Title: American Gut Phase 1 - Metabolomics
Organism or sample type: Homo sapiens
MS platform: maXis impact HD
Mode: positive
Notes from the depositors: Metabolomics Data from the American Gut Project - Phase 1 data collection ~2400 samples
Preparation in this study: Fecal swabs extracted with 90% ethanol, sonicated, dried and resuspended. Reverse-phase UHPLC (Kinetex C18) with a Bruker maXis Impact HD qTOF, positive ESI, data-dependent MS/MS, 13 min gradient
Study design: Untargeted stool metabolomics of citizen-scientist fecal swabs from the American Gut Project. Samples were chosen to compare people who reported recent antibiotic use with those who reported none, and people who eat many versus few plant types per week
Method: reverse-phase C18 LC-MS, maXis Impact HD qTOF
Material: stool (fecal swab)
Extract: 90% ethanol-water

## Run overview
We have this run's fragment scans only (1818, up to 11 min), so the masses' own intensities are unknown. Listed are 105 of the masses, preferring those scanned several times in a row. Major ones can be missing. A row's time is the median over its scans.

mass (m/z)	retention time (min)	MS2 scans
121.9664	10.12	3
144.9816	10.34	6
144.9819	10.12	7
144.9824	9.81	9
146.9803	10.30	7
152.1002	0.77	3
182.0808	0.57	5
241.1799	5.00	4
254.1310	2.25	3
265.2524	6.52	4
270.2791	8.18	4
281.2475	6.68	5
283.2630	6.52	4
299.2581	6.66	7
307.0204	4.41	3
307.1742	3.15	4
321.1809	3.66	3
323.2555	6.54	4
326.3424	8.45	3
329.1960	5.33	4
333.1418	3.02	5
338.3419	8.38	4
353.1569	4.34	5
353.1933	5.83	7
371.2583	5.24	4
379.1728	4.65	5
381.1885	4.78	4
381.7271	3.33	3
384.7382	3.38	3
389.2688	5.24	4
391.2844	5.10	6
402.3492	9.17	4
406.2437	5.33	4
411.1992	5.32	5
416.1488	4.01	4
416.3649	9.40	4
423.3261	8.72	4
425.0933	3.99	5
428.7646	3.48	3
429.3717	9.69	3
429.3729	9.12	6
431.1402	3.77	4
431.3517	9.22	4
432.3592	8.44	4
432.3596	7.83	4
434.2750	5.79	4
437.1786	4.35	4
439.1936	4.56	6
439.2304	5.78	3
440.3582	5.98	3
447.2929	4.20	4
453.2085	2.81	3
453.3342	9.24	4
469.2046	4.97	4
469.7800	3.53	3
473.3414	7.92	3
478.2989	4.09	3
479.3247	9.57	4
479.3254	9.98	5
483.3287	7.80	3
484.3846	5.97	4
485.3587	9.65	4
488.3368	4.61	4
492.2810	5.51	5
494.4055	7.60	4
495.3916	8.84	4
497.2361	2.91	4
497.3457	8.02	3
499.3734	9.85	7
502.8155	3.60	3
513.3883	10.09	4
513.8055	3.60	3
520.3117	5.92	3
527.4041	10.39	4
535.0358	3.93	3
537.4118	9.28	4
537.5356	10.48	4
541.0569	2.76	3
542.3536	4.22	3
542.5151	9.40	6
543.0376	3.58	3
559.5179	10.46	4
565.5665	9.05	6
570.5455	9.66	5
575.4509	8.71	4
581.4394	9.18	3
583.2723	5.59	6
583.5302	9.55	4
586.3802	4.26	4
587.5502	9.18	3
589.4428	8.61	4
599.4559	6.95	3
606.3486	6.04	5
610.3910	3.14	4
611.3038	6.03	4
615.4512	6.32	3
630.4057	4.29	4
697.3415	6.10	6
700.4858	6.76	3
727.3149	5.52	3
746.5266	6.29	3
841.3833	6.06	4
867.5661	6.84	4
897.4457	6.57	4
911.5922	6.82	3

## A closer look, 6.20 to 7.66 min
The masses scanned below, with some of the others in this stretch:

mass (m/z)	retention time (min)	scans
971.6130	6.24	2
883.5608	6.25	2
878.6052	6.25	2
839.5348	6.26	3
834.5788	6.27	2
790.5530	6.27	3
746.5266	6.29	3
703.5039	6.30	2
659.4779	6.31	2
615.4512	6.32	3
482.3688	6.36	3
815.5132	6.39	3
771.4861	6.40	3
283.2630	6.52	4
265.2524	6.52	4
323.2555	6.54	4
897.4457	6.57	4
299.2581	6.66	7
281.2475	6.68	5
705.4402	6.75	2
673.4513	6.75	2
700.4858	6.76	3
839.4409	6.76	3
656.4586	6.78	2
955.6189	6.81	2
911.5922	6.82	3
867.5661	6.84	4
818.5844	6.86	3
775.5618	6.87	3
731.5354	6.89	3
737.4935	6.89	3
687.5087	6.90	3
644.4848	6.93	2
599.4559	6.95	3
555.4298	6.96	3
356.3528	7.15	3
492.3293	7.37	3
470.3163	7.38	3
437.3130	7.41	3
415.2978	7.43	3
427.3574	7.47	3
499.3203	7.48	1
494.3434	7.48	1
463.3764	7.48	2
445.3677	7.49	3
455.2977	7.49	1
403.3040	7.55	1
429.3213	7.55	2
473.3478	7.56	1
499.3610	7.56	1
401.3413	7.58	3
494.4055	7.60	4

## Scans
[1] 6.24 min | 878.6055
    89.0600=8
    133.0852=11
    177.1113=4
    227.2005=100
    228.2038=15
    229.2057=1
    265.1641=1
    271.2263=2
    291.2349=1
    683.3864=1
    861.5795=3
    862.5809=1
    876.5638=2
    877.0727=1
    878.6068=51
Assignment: [M+NH4]+ of C42H84O17; probably CCCCCCCCCCCC(=O)OCCOCCOCCOCCOCCOCCOCCOCCOCCOCCOCCOCCOCCOCCOCCO or a near isomer. Estimated probability 0.76. Class: Fatty Acyls.
Fragment ions: 89.0600 C4H9O2+ | 133.0852 C6H13O3+ | 177.1113 C8H17O4+ | 227.2005 C14H27O2+ | 878.6068 C42H88NO17+ precursor

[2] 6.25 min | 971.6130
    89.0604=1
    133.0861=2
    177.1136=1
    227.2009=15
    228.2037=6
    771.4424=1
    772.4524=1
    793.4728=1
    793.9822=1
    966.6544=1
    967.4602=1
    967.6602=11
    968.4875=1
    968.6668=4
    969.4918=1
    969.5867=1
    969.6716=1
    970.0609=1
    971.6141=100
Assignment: Best ion formula, uncertain: C46H92NaO19+. Another ion of the same compound would help confirm this.

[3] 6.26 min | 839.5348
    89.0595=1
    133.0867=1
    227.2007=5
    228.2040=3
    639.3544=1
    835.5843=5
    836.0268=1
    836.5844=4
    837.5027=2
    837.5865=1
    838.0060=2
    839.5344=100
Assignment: Best ion formula, uncertain: C40H80NaO16+.

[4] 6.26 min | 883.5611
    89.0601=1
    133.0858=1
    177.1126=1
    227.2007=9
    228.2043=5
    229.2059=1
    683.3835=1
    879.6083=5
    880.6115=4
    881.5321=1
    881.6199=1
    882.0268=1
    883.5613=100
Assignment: Elutes with scan 1, and together they fit one molecule, C42H84O17, as [M+NH4]+ there and [M+Na]+ here. [M+Na]+ of C42H84O17; a weak lead is CCCCCCCCCCCC(=O)OCCOCCOCCOCCOCCOCCOCCOCCOCCOCCOCCOCCOCCOCCOCCO or something close to it.

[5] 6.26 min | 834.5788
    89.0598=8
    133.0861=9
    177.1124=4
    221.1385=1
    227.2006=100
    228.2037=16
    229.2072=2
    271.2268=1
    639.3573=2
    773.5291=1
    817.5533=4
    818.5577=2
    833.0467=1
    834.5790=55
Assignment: [M+NH4]+ of C40H80O16; probably CCCCCCCCCCCC(=O)OCCOCCOCCOCCOCCOCCOCCOCCOCCOCCOCCOCCOCCOCCO or a near isomer. Estimated probability 0.76.
Fragment ions: 89.0598 C4H9O2+ | 133.0861 C6H13O3+ | 227.2006 C14H27O2+ | 817.5533 C40H81O16+ (loss of NH3) | 834.5790 C40H84NO16+ precursor

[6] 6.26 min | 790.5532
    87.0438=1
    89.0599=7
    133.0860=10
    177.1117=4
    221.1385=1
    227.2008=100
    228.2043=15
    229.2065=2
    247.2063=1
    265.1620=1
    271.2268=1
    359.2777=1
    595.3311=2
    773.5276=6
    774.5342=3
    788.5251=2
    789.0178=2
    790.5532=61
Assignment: [M+NH4]+ of C38H76O15; probably CCCCCCCCCCCC(=O)OCCOCCOCCOCCOCCOCCOCCOCCOCCOCCOCCOCCOCCO or a near isomer. Estimated probability 0.74. Class: Fatty Acyls.
Fragment ions: 89.0599 C4H9O2+ | 133.0860 C6H13O3+ | 177.1117 C8H17O4+ | 227.2008 C14H27O2+ | 773.5276 C38H77O15+ (loss of NH3) | 790.5532 C38H80NO15+ precursor

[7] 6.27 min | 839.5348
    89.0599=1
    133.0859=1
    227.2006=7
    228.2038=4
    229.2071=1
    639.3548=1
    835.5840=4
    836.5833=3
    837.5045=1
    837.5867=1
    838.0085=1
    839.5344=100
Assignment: Appears at about the same time as scan 5, and together they fit one molecule, C40H80O16, as [M+NH4]+ there and [M+Na]+ here. [M+Na]+ of C40H80O16; a weak lead is CCCCCCCCCCCC(=O)OCCOCCOCCOCCOCCOCCOCCOCCOCCOCCOCCOCCOCCOCCO or something close to it.

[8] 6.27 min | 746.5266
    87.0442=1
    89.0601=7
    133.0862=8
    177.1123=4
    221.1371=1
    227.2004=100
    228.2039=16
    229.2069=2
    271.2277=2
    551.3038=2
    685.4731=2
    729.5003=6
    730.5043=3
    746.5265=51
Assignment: [M+NH4]+ of C36H72O14; probably CCCCCCCCCCCC(=O)OCCOCCOCCOCCOCCOCCOCCOCCOCCOCCOCCOCCO or a near isomer. Estimated probability 0.72. Class: Fatty Acyls.
Fragment ions: 89.0601 C4H9O2+ | 133.0862 C6H13O3+ | 177.1123 C8H17O4+ | 227.2004 C14H27O2+ | 729.5003 C36H73O14+ (loss of NH3) | 746.5265 C36H76NO14+ precursor

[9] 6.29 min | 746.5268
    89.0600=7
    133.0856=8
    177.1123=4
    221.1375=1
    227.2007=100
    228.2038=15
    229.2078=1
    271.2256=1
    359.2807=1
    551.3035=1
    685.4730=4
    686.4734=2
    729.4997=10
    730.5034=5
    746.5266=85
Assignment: [M+NH4]+ of C36H72O14; probably CCCCCCCCCCCC(=O)OCCOCCOCCOCCOCCOCCOCCOCCOCCOCCOCCOCCO or a near isomer. Estimated probability 0.72. Class: Fatty Acyls.
Fragment ions: 89.0600 C4H9O2+ | 133.0856 C6H13O3+ | 227.2007 C14H27O2+ | 685.4730 C34H69O13+ (loss of C2H7NO) | 729.4997 C36H73O14+ (loss of NH3) | 746.5266 C36H76NO14+ precursor

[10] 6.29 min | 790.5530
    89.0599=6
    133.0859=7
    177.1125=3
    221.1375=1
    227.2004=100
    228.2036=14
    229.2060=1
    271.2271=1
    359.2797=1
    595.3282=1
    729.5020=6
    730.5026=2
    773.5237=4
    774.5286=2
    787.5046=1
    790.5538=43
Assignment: [M+NH4]+ of C38H76O15; probably CCCCCCCCCCCC(=O)OCCOCCOCCOCCOCCOCCOCCOCCOCCOCCOCCOCCOCCO or a near isomer. Estimated probability 0.74. Class: Fatty Acyls.
Fragment ions: 89.0599 C4H9O2+ | 133.0859 C6H13O3+ | 227.2004 C14H27O2+ | 729.5020 C36H73O14+ (loss of C2H7NO) | 790.5538 C38H80NO15+ precursor

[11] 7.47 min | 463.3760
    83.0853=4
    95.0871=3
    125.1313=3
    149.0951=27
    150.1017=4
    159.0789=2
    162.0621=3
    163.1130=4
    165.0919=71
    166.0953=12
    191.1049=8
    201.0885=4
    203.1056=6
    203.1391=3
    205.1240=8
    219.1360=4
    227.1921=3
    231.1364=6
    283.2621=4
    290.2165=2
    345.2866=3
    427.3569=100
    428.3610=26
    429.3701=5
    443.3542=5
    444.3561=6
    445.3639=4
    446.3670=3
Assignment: The ion is C29H51O4+. This scan alone may not settle the call. Estimated probability 0.96.
Fragment ions: 149.0951 C10H13O+ | 165.0919 C10H13O2+ | 203.1056 C13H15O2+ | 427.3569 C29H47O2+ (loss of 2 H2O)

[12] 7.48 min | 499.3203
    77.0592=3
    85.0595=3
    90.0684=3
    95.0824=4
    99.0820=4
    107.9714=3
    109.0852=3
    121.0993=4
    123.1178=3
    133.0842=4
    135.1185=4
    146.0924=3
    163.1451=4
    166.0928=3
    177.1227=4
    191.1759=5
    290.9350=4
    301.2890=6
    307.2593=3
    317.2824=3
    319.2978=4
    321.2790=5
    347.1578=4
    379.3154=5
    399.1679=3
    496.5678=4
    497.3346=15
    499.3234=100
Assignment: Small ions: 77.0592 C3H9O2+.

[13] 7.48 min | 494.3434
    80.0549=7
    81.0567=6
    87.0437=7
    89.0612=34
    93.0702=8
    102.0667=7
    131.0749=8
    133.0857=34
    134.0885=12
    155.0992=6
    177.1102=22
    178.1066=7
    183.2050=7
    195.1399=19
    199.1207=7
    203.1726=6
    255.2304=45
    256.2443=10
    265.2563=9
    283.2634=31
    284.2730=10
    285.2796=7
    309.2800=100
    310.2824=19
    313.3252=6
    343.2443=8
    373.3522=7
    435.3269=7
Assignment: Best ion formula, uncertain: C26H49NNaO6+. This scan alone may not settle the call. Estimated probability 0.80.
Fragment ions: 87.0437 C4H7O2+ | 93.0702 C7H9+ | 178.1066 C7H16NO4+ | 255.2304 C16H31O2+ | 283.2634 C18H35O2+ | 285.2796 C18H37O2+ | 309.2800 C20H37O2+ | 343.2443 C17H36NaO5+

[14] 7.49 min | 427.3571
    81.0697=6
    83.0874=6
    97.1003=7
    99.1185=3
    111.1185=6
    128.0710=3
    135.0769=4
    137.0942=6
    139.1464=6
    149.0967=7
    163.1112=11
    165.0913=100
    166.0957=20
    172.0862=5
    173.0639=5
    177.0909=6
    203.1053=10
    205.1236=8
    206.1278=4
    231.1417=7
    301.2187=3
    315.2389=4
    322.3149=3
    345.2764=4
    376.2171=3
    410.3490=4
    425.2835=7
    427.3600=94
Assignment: Ranked ion formulas (unconfirmed): C29H47O2+ 0.63. Assuming C29H47O2+: fragments: 177.0909 C11H13O2+, 165.0913 C10H13O2+, 163.1112 C11H15O+, 149.0967 C10H13O+, 97.1003 C7H13+, 81.0697 C6H9+.

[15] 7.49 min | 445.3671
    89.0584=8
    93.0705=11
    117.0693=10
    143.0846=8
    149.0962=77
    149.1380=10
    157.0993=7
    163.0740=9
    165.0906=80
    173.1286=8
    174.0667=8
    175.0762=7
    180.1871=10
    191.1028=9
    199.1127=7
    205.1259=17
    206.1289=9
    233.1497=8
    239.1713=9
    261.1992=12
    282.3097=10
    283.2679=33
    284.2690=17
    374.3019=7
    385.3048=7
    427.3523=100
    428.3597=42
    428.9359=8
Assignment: The ion is C29H49O3+.

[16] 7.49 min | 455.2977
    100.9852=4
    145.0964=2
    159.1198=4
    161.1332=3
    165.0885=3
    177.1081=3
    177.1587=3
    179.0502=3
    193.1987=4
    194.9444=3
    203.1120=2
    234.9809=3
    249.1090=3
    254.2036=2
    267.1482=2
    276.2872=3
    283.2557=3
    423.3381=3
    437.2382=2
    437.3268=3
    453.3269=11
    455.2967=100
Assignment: Small ions: 161.1332 C12H17+, 145.0964 C6H13N2O2+.

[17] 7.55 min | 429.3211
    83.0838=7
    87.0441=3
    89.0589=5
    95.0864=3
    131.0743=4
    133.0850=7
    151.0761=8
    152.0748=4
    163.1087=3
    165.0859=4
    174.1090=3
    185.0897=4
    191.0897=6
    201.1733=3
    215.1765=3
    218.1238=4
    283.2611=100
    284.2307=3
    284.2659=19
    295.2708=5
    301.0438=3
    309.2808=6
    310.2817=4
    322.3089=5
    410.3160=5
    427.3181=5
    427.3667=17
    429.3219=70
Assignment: Best ion formula, uncertain: C24H45O6+. This scan alone may not settle the call.

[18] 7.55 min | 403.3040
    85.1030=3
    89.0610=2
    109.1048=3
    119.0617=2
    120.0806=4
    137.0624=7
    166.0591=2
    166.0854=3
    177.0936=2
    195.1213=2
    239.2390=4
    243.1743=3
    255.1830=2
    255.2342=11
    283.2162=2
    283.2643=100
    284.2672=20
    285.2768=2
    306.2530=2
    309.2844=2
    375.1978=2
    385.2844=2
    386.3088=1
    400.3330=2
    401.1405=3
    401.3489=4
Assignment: The ion is C22H43O6+. This scan alone may not settle the call. Estimated probability 0.92.
Fragment ions: 283.2643 C18H35O2+
Chance of each structure for C22H42O6 [M+H]+: Span 40, CCCCCCCCCCCCCCCC(=O)OCC(O)C1OCC(O)C1O, p=0.27 | 2-[2-(2-hexadecanoyloxyethoxy)ethoxy]acetic acid, CCCCCCCCCCCCCCCC(=O)OCCOCCOCC(=O)O, p=0.05 | something else, p=0.68

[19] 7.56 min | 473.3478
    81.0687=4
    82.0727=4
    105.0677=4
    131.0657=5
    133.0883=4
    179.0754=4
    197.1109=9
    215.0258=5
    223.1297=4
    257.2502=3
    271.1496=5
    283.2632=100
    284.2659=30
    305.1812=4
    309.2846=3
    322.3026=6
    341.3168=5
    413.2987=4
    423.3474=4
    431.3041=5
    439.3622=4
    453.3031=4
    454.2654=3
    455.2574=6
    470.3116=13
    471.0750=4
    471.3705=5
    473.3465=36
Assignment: Best ion formula, uncertain: C26H49O7+. Another ion of the same compound would help confirm this. Estimated probability 0.77.
Fragment ions: 283.2632 C18H35O2+ | 473.3465 C26H49O7+ precursor

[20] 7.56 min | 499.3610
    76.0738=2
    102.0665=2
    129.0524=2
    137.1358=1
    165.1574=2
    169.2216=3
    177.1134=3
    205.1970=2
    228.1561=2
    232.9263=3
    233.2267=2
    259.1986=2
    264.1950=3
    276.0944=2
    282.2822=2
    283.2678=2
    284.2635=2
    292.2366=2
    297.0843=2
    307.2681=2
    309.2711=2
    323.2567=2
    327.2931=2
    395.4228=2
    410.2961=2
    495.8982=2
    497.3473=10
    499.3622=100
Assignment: The ion is C26H52NaO7+. Another ion of the same compound would help confirm this.

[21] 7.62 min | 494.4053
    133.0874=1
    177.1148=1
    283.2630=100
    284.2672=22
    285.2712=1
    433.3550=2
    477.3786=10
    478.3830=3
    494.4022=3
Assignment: The ion is C26H56NO7+. Much of the strong signal is not assigned to this ion.

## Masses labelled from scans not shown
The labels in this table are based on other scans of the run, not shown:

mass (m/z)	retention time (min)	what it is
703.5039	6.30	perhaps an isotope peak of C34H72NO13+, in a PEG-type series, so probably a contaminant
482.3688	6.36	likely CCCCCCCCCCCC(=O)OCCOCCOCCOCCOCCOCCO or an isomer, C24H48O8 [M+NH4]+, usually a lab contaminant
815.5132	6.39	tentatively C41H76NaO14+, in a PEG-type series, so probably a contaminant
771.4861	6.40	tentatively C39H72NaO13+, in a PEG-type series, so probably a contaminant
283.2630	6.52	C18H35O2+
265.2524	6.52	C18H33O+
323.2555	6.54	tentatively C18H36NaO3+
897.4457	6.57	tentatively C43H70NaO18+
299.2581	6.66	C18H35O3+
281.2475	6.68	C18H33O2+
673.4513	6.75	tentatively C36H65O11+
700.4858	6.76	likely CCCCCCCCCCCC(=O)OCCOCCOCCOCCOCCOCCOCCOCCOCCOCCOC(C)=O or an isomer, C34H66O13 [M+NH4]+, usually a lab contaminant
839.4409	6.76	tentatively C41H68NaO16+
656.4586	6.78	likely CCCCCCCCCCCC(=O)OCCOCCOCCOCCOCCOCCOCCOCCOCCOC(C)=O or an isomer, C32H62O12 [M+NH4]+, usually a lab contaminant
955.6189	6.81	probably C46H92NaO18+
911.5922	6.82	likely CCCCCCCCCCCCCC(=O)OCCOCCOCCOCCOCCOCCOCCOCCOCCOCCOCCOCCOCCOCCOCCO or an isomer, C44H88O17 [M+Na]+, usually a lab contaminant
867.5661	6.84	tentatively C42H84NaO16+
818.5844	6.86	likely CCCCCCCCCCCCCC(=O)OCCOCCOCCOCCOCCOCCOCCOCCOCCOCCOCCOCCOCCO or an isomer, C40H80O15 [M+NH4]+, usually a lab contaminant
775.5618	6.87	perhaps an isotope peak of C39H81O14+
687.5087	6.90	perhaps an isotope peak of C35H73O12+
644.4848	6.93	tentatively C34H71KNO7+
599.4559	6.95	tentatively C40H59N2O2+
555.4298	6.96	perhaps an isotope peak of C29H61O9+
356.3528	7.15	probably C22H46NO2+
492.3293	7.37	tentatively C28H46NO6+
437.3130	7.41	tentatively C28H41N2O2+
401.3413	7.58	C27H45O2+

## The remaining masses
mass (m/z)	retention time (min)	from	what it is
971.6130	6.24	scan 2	tentatively C46H92NaO19+
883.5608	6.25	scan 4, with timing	probably [M+Na]+ of the molecule that gives 878.6052 (C42H84O17), usually a lab contaminant
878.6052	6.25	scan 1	likely CCCCCCCCCCCC(=O)OCCOCCOCCOCCOCCOCCOCCOCCOCCOCCOCCOCCOCCOCCOCCO or an isomer, C42H84O17 [M+NH4]+, usually a lab contaminant
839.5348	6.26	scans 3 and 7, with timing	probably [M+Na]+ of the molecule that gives 834.5788 (C40H80O16), usually a lab contaminant
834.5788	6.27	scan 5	likely CCCCCCCCCCCC(=O)OCCOCCOCCOCCOCCOCCOCCOCCOCCOCCOCCOCCOCCOCCO or an isomer, C40H80O16 [M+NH4]+, usually a lab contaminant
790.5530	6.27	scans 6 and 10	likely CCCCCCCCCCCC(=O)OCCOCCOCCOCCOCCOCCOCCOCCOCCOCCOCCOCCOCCO or an isomer, C38H76O15 [M+NH4]+, usually a lab contaminant
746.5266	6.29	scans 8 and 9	likely CCCCCCCCCCCC(=O)OCCOCCOCCOCCOCCOCCOCCOCCOCCOCCOCCOCCO or an isomer, C36H72O14 [M+NH4]+, usually a lab contaminant
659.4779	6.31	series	probably an ethoxylated polymer, in a series 44.026 Da apart in neutral mass
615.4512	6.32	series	probably an ethoxylated polymer, in a series 44.026 Da apart in neutral mass
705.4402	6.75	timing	probably [M+Na]+ of the molecule that gives 700.4858 (C34H66O13), usually a lab contaminant
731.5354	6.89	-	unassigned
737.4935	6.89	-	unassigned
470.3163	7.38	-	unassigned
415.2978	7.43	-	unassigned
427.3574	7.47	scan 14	unassigned
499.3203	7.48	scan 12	unassigned
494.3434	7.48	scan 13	tentatively C26H49NNaO6+
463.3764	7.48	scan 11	probably C29H51O4+
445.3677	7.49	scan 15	probably C29H49O3+
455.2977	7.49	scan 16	unassigned
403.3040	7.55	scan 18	probably C22H43O6+
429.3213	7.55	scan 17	tentatively C24H45O6+
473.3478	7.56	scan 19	tentatively C26H49O7+
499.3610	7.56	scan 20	probably C26H52NaO7+
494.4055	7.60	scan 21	probably C26H56NO7+ (the spectrum may be mixed)

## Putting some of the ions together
- At 6.25 min, 2 masses probably come from one molecule, likely CCCCCCCCCCCC(=O)OCCOCCOCCOCCOCCOCCOCCOCCOCCOCCOCCOCCOCCOCCOCCO or an isomer (C42H84O17), usually a lab contaminant: 878.6052 [M+NH4]+ and 883.5608 [M+Na]+.
- At 6.27 min, 2 masses probably come from one molecule, likely CCCCCCCCCCCC(=O)OCCOCCOCCOCCOCCOCCOCCOCCOCCOCCOCCOCCOCCOCCO or an isomer (C40H80O16), usually a lab contaminant: 834.5788 [M+NH4]+ and 839.5348 [M+Na]+.
- At 6.76 min, 2 masses probably come from one molecule, likely CCCCCCCCCCCC(=O)OCCOCCOCCOCCOCCOCCOCCOCCOCCOCCOC(C)=O or an isomer (C34H66O13), usually a lab contaminant: 700.4858 [M+NH4]+ and 705.4402 [M+Na]+.